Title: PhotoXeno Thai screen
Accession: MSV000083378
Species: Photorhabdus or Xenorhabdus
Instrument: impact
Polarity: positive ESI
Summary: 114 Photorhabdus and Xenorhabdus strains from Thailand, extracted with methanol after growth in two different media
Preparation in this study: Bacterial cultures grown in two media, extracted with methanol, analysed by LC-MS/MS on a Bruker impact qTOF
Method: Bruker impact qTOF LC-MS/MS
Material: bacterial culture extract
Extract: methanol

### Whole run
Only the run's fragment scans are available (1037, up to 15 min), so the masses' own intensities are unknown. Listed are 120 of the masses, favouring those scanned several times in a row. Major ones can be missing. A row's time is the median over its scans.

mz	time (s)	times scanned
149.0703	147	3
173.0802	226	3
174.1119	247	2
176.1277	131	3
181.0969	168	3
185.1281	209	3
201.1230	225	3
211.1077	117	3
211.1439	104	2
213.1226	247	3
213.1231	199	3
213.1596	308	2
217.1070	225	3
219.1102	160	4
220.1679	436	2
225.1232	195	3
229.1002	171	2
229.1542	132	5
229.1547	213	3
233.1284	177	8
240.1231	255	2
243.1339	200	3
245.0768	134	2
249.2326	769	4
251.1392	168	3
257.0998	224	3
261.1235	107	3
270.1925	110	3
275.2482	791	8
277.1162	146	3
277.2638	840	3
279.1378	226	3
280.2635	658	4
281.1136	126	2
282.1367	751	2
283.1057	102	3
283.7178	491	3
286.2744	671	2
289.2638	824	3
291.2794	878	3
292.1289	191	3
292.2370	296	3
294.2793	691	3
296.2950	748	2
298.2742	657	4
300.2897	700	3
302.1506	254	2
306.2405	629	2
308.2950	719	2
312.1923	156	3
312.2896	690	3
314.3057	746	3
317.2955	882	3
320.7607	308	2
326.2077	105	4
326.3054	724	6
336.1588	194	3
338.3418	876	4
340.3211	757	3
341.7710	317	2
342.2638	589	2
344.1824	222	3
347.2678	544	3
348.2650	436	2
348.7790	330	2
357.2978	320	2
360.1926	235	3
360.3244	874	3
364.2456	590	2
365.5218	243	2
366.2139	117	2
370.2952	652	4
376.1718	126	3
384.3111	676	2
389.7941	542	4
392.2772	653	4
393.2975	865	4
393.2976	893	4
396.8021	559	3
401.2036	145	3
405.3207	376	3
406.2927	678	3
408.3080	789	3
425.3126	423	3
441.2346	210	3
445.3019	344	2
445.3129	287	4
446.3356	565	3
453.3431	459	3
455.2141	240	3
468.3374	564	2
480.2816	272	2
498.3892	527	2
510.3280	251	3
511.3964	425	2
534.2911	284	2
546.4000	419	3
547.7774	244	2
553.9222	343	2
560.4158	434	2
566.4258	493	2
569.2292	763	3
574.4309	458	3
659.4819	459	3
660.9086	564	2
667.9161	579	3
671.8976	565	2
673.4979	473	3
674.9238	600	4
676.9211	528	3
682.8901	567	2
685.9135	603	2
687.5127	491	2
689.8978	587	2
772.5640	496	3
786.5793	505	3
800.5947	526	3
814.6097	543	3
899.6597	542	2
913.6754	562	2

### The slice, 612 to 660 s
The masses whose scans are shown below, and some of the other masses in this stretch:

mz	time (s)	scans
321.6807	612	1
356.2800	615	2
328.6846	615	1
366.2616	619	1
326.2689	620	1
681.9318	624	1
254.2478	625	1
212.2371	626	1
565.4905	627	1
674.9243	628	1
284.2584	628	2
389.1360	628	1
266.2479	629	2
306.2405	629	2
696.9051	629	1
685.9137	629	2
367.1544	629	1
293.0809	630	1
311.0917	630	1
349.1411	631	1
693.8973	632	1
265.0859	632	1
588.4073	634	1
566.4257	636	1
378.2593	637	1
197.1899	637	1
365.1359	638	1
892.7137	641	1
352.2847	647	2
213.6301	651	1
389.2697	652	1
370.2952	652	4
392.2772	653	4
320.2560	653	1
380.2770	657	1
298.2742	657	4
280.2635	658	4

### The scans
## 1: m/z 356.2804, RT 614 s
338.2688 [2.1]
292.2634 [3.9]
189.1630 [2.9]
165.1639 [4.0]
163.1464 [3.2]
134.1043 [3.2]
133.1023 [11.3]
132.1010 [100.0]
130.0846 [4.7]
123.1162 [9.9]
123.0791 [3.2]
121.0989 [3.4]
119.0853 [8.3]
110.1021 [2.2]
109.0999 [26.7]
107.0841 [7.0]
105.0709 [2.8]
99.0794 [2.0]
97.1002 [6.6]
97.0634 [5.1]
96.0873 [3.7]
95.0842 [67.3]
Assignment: Ion C20H38NO4+, likely [M+H]+ of C20H37NO4; structure open.
Annotated peaks:
- 165.1639: C12H21+
- 132.1010: C6H14NO2+
- 130.0846: C6H12NO2+
- 123.1162: C9H15+
- 119.0853: C9H11+
- 109.0999: C8H13+
- 107.0841: C8H11+
- 97.1002: C7H13+
- 97.0634: C6H9O+
- 95.0842: C7H11+

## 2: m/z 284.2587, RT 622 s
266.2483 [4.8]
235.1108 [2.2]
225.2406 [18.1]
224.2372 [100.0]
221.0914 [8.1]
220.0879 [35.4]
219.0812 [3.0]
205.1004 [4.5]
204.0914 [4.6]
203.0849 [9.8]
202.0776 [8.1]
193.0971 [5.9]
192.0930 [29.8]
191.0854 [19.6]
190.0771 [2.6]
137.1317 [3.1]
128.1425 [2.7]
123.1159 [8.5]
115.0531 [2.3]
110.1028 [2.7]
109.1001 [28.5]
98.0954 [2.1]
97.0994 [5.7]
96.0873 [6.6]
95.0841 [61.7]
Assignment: The ion is C17H34NO2+.
Annotated peaks:
- 266.2483: C17H32NO+
- 224.2372: C15H30N+
- 123.1159: C9H15+
- 109.1001: C8H13+
- 97.0994: C7H13+
- 95.0841: C7H11+

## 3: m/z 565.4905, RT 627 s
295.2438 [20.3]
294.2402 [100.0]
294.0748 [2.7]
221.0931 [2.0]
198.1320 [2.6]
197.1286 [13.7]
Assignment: Ranked ion formulas (unconfirmed): C34H65N2O4+ 0.39. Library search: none.

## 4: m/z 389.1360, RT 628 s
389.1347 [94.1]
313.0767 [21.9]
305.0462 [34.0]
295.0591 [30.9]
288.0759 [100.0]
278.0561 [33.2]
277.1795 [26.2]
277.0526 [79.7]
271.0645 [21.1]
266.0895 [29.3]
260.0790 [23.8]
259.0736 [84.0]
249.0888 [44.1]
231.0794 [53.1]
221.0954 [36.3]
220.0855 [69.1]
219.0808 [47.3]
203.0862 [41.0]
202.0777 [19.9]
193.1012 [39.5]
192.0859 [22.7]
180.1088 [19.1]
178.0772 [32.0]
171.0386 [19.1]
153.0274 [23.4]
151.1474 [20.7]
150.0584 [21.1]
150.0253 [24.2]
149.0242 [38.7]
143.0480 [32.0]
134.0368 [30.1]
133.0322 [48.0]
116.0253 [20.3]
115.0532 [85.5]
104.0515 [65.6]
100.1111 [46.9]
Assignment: Small ions: 100.1111 C6H14N+. No confident formula. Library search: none.

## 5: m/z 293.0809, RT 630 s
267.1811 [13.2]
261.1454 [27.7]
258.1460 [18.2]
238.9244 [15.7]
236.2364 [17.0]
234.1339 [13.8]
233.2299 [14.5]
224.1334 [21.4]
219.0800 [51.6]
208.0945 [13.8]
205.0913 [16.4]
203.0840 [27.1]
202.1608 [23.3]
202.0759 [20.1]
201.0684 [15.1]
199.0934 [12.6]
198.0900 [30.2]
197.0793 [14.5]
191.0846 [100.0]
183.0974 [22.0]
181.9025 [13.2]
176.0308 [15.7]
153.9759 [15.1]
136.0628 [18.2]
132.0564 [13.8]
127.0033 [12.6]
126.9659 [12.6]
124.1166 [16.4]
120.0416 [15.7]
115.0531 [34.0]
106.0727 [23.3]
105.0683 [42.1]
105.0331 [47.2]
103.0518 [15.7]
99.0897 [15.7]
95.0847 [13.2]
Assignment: Tentatively Polyporic acid, O=C1C(O)=C(c2ccccc2)C(=O)C(O)=C1c1ccccc1 (C18H12O4, [M+H]+). Some main peaks are unassigned, so the spectrum may be mixed.

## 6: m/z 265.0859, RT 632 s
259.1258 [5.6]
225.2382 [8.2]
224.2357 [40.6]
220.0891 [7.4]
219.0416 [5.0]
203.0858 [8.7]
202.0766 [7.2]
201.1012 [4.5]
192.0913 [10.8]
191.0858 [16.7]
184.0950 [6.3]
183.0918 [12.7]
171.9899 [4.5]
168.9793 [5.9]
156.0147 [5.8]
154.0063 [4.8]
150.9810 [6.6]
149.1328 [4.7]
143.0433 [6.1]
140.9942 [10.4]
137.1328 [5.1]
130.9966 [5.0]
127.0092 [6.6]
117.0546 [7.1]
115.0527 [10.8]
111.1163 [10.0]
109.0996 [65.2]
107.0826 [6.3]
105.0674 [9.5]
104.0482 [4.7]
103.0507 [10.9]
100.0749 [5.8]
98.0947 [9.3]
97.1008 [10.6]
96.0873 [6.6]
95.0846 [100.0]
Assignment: Best ion formula, uncertain: C17H13O3+. A better scan would help confirm this.

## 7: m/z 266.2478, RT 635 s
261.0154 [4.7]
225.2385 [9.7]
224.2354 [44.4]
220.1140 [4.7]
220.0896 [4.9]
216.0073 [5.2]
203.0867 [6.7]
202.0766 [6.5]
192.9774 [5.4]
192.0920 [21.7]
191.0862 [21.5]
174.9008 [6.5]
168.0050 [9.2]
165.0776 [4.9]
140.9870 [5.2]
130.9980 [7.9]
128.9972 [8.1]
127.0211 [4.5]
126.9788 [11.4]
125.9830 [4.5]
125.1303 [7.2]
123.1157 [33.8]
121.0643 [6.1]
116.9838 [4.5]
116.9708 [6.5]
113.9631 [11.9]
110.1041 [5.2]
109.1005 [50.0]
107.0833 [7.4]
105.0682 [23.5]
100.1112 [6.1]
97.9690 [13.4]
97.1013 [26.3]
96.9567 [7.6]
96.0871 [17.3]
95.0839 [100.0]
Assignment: Best ion formula, uncertain: C17H32NO+.
Annotated peaks:
- 224.2354: C15H30N+
- 125.1303: C9H17+
- 123.1157: C9H15+
- 121.0643: C8H9O+
- 109.1005: C8H13+
- 107.0833: C8H11+
- 105.0682: C8H9+
- 100.1112: C6H14N+
- 97.1013: C7H13+
- 95.0839: C7H11+

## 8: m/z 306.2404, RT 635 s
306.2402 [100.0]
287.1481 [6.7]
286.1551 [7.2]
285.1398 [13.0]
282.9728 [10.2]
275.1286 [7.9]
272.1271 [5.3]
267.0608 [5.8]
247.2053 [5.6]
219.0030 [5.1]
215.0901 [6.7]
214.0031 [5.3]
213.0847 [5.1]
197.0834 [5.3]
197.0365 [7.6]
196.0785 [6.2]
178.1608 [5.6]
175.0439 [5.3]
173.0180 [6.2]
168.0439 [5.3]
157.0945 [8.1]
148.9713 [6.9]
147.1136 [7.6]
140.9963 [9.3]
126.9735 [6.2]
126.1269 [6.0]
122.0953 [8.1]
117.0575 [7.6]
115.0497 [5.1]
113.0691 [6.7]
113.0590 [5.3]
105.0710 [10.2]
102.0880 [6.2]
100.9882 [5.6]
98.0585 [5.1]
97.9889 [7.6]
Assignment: Best ion formula, uncertain: C19H32NO2+. A better scan would help confirm this.

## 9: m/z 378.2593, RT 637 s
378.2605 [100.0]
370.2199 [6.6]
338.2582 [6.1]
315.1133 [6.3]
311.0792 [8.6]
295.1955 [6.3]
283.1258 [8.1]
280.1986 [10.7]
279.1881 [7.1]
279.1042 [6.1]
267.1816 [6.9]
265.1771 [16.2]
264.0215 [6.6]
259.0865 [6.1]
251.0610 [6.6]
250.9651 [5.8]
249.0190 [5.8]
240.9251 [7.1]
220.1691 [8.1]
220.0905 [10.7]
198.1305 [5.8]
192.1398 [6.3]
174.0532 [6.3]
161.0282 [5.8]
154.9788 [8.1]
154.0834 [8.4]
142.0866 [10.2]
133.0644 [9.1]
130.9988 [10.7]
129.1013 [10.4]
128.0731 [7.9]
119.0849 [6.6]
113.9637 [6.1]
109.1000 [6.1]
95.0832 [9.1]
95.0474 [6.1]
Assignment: Best ion formula, uncertain: C20H37NNaO4+. This ion alone may not settle the call.

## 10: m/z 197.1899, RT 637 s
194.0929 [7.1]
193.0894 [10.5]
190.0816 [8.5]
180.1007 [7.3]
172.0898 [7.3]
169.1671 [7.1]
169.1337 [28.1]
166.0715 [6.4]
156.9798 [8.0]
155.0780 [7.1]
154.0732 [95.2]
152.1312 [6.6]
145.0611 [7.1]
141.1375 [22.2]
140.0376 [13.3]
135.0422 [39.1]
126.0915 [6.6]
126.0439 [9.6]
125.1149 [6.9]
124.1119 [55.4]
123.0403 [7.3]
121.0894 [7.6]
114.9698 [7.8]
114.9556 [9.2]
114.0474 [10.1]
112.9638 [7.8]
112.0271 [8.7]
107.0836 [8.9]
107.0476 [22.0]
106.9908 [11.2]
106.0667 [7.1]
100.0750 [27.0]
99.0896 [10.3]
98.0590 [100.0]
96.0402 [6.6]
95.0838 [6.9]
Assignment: Small ions: 124.1119 C8H14N+. No confident formula. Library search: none.

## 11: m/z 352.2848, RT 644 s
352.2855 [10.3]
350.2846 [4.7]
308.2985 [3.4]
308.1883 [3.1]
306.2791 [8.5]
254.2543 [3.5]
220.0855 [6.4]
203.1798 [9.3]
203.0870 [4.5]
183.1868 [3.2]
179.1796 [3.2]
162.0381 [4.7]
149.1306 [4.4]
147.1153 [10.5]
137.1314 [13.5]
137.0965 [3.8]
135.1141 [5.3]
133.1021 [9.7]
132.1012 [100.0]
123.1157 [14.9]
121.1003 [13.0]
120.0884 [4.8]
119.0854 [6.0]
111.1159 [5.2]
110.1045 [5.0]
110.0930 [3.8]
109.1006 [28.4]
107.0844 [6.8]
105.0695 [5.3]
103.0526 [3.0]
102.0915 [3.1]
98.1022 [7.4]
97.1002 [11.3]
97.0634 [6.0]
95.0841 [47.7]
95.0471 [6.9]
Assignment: The ion is C21H38NO3+.
Annotated peaks:
- 352.2855: C21H38NO3+ (precursor)
- 306.2791: C20H36NO+
- 203.1798: C15H23+
- 149.1306: C11H17+
- 147.1153: C11H15+
- 137.1314: C10H17+
- 132.1012: C6H14NO2+
- 123.1157: C9H15+
- 121.1003: C9H13+
- 119.0854: C9H11+
- 111.1159: C8H15+
- 109.1006: C8H13+
- 107.0844: C8H11+
- 105.0695: C8H9+
- 97.1002: C7H13+
- 97.0634: C6H9O+
- 95.0841: C7H11+
- 95.0471: C6H7O+

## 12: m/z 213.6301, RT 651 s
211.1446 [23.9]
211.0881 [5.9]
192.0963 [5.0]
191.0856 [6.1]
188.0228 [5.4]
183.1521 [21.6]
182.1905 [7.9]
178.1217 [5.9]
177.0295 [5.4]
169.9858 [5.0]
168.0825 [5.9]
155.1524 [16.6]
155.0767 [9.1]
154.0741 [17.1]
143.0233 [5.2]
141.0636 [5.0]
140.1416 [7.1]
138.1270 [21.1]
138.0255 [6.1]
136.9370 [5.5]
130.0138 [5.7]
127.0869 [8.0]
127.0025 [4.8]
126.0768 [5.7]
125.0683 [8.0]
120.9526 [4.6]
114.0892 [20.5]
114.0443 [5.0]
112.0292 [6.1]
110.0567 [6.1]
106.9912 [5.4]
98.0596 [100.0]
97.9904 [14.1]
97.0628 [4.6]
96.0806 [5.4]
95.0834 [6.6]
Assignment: No confident formula. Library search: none.

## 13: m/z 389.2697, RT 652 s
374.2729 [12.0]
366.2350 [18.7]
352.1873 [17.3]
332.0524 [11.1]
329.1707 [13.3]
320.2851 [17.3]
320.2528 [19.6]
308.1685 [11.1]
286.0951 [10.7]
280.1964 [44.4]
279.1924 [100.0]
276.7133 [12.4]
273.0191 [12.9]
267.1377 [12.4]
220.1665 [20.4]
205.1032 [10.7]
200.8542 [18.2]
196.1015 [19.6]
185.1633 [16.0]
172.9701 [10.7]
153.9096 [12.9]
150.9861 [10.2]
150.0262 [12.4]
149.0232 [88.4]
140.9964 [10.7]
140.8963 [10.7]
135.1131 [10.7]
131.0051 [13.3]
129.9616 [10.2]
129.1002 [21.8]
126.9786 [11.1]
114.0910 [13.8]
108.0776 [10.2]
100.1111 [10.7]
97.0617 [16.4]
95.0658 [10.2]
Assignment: Small ions: 100.1111 C6H14N+. No confident formula. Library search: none.

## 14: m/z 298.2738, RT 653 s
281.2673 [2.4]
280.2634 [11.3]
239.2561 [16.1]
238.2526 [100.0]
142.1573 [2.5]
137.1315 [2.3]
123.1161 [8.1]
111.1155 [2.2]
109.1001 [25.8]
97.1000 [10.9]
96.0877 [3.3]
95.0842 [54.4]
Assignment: Ion C18H36NO2+, likely [M+H]+ of C18H35NO2; structure open.
Annotated peaks:
- 280.2634: C18H34NO+
- 238.2526: C16H32N+
- 123.1161: C9H15+
- 109.1001: C8H13+
- 97.1000: C7H13+
- 95.0842: C7H11+
Chance of each structure for C18H35NO2 [M+H]+:
- CC(=O)NCCCCCCCC=CCCCCCCCO (in silico) 0.12
- C=CCCCCCCCCCCCC(O)C(C)NC(C)=O (in silico) 0.03
- other 0.85

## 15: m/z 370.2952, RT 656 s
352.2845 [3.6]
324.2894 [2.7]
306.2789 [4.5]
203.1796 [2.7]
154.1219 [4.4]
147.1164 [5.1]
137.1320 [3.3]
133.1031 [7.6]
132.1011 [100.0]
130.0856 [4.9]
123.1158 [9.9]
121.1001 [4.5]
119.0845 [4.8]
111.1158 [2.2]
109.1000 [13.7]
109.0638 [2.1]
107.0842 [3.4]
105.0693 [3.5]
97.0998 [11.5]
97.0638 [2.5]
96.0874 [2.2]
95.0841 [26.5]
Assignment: Best ion formula, uncertain: C21H40NO4+.
Annotated peaks:
- 306.2789: C20H36NO+
- 154.1219: C9H16NO+
- 147.1164: C11H15+
- 132.1011: C6H14NO2+
- 130.0856: C6H12NO2+
- 123.1158: C9H15+
- 121.1001: C9H13+
- 119.0845: C9H11+
- 109.1000: C8H13+
- 97.0998: C7H13+
- 95.0841: C7H11+

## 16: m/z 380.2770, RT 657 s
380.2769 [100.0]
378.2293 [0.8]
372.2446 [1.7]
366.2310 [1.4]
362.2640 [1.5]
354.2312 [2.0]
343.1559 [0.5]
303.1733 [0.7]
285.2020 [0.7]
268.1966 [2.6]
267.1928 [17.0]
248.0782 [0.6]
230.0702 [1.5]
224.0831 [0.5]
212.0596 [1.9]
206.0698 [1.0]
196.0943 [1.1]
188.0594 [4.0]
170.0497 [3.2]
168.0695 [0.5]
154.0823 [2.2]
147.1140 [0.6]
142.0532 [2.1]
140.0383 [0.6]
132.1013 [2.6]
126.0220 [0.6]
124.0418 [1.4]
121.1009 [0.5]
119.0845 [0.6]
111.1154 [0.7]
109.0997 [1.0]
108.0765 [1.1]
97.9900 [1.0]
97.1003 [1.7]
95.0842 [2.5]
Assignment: Ion C20H39NNaO4+, likely [M+Na]+ of C20H39NO4; structure open. This ion alone may not settle the call.
Annotated peaks:
- 380.2769: C20H39NNaO4+ (precursor)
- 362.2640: C20H37NNaO3+
- 154.0823: C6H13NNaO2+
- 132.1013: C6H14NO2+
- 108.0765: C5H11NNa+
- 97.1003: C7H13+

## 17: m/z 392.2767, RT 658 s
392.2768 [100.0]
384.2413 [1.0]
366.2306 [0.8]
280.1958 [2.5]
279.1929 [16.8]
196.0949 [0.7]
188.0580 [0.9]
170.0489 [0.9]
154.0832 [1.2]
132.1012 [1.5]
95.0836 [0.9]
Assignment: Best ion formula, uncertain: C21H39NNaO4+. This ion alone may not settle the call.
Annotated peaks:
- 392.2768: C21H39NNaO4+ (precursor)
- 154.0832: C6H13NNaO2+
- 132.1012: C6H14NO2+

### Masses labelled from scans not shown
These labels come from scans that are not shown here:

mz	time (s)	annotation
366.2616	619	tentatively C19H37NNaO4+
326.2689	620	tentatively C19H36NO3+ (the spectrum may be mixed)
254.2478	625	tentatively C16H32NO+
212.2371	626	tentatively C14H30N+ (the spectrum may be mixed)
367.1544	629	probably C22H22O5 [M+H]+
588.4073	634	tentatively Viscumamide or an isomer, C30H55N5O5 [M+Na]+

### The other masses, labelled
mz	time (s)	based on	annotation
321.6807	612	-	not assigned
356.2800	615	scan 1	probably C20H37NO4 [M+H]+
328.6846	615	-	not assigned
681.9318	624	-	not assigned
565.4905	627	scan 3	not assigned
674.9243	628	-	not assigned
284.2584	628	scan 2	C17H34NO2+
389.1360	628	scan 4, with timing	probably [M+Na]+ of the molecule that gives 367.1544 (C22H22O5)
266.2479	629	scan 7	tentatively C17H32NO+
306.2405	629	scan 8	tentatively C19H32NO2+
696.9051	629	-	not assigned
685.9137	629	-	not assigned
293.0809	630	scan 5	tentatively Polyporic acid, C18H12O4 [M+H]+ (the spectrum may be mixed)
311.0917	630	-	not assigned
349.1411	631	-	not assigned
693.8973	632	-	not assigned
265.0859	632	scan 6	tentatively C17H13O3+
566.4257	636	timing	probably [M+H]+ of the molecule that gives 588.4073 (tentatively Viscumamide or an isomer)
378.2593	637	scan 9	tentatively C20H37NNaO4+
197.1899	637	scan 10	not assigned
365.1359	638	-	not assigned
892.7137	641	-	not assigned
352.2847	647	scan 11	C21H38NO3+
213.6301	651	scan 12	not assigned
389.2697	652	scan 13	not assigned
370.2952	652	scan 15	tentatively C21H40NO4+
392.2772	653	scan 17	tentatively C21H39NNaO4+
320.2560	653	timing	probably [M+Na]+ of the molecule that gives 298.2742 (C18H35NO2)
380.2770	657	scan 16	probably C20H39NO4 [M+Na]+
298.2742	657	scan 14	probably C18H35NO2 [M+H]+
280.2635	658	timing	probably [M+H-H2O]+ of the molecule that gives 298.2742 (C18H35NO2)

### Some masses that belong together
- At 629 s, 2 masses probably come from one molecule, C22H22O5: 367.1544 [M+H]+ and 389.1360 [M+Na]+.
- At 634 s, 2 masses probably come from one molecule, tentatively Viscumamide or an isomer (C30H55N5O5): 588.4073 [M+Na]+ and 566.4257 [M+H]+.
- At 657 s, 3 masses probably come from one molecule, C18H35NO2: 298.2742 [M+H]+, 320.2560 [M+Na]+ and 280.2635 [M+H-H2O]+.